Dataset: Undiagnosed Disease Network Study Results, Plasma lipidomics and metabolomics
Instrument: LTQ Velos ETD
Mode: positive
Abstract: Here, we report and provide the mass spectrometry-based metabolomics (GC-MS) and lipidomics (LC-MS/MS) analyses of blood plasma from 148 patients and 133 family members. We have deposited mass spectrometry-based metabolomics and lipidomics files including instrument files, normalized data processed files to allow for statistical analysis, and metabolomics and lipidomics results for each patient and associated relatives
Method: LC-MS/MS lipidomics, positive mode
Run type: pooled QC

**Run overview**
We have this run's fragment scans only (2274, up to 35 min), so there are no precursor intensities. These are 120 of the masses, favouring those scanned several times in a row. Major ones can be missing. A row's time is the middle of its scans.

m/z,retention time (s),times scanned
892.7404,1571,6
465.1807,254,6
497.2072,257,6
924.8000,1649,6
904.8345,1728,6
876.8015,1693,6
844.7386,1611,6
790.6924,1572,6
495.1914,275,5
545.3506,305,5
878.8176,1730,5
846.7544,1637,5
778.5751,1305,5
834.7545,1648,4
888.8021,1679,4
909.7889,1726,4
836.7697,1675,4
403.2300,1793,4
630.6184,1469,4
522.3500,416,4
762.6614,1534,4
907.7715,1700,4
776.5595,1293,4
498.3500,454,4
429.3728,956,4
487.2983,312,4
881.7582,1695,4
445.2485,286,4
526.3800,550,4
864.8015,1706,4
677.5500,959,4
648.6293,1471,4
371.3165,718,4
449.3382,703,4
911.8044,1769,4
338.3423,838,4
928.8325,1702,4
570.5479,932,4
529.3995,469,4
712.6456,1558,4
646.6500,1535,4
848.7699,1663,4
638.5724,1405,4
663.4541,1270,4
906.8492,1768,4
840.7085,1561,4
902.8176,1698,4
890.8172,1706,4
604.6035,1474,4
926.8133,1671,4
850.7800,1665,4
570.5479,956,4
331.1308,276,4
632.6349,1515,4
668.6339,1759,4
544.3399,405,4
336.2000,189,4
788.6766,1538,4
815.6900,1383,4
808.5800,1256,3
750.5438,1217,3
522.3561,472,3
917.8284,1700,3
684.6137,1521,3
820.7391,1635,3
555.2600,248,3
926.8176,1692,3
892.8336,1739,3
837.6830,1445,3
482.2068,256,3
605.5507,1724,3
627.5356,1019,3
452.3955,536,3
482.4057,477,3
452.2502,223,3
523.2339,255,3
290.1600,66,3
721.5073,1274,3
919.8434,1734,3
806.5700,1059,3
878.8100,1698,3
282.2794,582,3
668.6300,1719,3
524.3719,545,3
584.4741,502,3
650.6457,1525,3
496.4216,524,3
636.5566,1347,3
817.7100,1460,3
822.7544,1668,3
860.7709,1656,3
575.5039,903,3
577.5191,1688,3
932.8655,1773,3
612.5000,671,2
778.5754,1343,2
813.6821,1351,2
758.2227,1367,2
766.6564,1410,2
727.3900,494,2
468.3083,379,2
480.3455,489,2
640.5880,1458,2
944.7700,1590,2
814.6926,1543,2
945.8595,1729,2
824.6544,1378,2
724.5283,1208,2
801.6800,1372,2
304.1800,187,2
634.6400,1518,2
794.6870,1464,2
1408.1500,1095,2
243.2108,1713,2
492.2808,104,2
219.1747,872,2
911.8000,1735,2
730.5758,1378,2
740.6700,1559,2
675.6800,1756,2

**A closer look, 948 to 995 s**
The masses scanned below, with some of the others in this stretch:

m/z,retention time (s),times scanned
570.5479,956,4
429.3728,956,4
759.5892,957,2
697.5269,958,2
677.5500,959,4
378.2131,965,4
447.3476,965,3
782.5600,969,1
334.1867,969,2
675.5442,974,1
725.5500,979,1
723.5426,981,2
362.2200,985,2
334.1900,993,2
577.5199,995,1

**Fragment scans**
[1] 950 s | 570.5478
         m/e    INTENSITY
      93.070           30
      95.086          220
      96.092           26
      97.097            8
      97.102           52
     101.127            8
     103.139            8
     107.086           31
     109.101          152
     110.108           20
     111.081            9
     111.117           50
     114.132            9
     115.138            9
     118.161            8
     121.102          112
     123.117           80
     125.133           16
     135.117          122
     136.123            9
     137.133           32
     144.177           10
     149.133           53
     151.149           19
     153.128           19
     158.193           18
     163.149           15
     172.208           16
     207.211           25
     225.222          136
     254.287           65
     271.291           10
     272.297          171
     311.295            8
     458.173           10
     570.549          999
Small ions: 135.117 C10H15+, 123.117 C9H15+, 121.102 C9H13+, 109.101 C8H13+, 95.086 C7H11+. No confident formula. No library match.

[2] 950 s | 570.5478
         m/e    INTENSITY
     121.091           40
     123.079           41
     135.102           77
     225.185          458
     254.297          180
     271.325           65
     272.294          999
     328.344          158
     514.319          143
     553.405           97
Small ions: 135.102 C6H15O3+. Formula candidates: C35H72NO4+ 0.42. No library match.

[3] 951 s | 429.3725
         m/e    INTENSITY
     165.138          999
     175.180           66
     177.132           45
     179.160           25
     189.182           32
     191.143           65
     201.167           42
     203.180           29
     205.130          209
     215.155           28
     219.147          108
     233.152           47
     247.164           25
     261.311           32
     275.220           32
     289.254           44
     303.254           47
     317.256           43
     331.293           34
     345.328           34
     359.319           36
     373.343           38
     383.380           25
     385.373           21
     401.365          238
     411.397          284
Ion formula C29H49O2+; adduct and structure open. This scan alone may not settle the call. Much of the strong signal is not assigned to this ion.

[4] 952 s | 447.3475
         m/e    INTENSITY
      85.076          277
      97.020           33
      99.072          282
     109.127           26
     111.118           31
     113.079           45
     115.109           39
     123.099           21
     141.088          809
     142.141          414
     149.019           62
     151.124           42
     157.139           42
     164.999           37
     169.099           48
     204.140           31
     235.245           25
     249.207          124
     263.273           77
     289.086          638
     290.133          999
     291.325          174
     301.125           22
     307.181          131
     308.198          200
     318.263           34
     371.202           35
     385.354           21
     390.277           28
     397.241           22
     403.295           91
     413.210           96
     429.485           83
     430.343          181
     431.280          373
Ion formula probably C28H47O4+. Much of the strong signal is not assigned to this ion.

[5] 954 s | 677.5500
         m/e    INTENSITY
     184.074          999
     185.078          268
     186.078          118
Reads as inorganic or metal-containing ion. This scan alone may not settle the call.

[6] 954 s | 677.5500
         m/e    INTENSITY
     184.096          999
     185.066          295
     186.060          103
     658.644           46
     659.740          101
Reads as inorganic or metal-containing ion. This scan alone may not settle the call.

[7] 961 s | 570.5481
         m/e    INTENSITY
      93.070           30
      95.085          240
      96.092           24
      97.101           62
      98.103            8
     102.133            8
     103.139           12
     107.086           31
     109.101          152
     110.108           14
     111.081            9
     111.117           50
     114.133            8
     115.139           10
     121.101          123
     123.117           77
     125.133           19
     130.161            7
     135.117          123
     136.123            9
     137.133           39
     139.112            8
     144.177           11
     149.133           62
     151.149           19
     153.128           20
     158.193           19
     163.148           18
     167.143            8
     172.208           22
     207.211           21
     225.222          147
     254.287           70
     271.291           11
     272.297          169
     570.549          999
Small ions: 135.117 C10H15+, 123.117 C9H15+, 121.101 C9H13+, 109.101 C8H13+, 95.085 C7H11+. No confident formula. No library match.

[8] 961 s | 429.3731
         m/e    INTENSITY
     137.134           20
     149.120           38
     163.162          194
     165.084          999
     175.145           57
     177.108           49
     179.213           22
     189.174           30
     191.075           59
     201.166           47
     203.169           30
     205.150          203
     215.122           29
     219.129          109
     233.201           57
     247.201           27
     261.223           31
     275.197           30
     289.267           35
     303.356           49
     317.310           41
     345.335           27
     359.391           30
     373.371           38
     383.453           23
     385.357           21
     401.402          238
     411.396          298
Ion formula C29H49O2+; adduct and structure open. This scan alone may not settle the call. Much of the strong signal is not assigned to this ion.

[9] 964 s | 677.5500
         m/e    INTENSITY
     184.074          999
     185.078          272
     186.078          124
Reads as inorganic or metal-containing ion. This scan alone may not settle the call.

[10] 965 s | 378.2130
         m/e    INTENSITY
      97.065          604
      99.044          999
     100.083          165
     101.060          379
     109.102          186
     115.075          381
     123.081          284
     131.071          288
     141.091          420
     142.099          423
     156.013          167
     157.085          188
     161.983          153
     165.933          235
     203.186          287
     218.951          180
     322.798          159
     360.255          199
Small ions: 141.091 C8H13O2+, 131.071 C6H11O3+, 101.060 C5H9O2+, 99.044 C5H7O2+, 97.065 C6H9O+. Formula candidates: C17H32NO8+ 0.46. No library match.

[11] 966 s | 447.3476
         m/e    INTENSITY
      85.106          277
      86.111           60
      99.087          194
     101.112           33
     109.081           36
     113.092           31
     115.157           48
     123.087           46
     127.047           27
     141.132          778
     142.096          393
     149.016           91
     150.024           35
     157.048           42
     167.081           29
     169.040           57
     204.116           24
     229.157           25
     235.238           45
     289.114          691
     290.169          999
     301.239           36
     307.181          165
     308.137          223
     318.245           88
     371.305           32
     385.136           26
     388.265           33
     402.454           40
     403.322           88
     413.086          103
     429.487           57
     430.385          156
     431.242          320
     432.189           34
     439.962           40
Ion formula probably C28H47O4+. This scan alone may not settle the call. Much of the strong signal is not assigned to this ion.

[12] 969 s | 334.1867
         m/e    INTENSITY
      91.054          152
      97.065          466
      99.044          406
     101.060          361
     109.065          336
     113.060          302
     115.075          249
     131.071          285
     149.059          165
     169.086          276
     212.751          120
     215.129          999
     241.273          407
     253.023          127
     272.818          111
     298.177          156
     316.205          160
Ion formula probably C15H28NO7+. The call may need more than this one scan.

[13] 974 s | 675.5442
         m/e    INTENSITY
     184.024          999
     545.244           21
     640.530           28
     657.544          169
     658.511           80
Ion formula probably C37H76N2O6P+.

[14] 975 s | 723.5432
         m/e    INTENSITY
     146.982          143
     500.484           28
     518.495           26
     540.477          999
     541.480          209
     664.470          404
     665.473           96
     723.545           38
Mass differences fit C3H9N to 664.470. Fragments: 664.470 C36H68NNaO6P+, 146.982 C2H5NaO4P+. A weak lead: SM 34:2;O2, C39H77N2O6P, [M+Na]+.

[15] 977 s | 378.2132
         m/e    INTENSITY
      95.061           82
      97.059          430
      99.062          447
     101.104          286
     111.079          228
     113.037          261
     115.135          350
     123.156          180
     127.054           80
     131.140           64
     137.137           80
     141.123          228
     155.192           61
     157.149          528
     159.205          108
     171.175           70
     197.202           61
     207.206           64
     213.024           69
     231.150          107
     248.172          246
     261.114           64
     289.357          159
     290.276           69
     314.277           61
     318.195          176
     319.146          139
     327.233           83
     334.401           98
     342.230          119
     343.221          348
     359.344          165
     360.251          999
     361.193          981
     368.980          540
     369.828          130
Small ions: 127.054 C10H7+, 95.061 C5H7N2+. No confident formula. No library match.

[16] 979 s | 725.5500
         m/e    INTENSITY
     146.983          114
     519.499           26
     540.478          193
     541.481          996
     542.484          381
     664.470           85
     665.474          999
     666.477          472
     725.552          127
Ion formula probably C39H77N2NaO6P+. What was isolated is the M+2 isotope of that ion.

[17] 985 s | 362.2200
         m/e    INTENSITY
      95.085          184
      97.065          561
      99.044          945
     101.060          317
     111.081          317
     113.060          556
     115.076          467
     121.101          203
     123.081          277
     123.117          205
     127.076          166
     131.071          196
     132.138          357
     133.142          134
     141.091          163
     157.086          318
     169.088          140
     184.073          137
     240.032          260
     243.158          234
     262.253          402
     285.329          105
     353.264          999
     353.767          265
Small ions: 132.138 C7H18NO+, 115.076 C6H11O2+, 113.060 C6H9O2+, 99.044 C5H7O2+, 97.065 C6H9O+. No confident formula. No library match.

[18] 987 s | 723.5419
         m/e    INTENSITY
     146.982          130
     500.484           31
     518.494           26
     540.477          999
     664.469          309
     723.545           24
Mass differences fit C3H9N to 664.469. Fragment formulas: 664.469 C36H68NNaO6P+, 146.982 C2H5NaO4P+. A weak lead: SM 34:2;O2, C39H77N2O6P, [M+Na]+.

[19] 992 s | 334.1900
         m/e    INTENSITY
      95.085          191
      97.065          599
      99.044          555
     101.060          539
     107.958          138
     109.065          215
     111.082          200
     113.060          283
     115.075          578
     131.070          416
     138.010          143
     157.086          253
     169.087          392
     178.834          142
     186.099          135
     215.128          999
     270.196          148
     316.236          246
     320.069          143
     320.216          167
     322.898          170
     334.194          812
Small ions: 169.087 C9H13O3+, 131.070 C6H11O3+, 115.075 C6H11O2+, 101.060 C5H9O2+, 99.044 C5H7O2+. No confident formula. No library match.

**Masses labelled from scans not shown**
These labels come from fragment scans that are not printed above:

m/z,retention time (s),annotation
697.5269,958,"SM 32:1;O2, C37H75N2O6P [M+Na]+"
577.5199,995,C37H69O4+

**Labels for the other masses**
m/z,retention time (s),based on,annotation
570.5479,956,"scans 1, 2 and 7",unlabelled
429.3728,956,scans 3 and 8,probably C29H49O2+ (the spectrum may be mixed)
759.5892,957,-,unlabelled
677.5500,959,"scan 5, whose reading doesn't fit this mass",unlabelled
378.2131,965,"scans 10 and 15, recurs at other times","unlabelled (perhaps background, or a peak's tail)"
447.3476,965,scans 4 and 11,tentatively C28H47O4+ (the spectrum may be mixed)
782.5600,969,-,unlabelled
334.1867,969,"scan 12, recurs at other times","tentatively C15H28NO7+ (perhaps background, or a peak's tail)"
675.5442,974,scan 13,tentatively C37H76N2O6P+
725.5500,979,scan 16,perhaps an isotope peak of C39H77N2NaO6P+
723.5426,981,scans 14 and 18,"tentatively SM 34:2;O2, C39H77N2O6P [M+Na]+"
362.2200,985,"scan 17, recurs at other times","unlabelled (perhaps background, or a peak's tail)"
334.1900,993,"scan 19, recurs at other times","unlabelled (perhaps background, or a peak's tail)"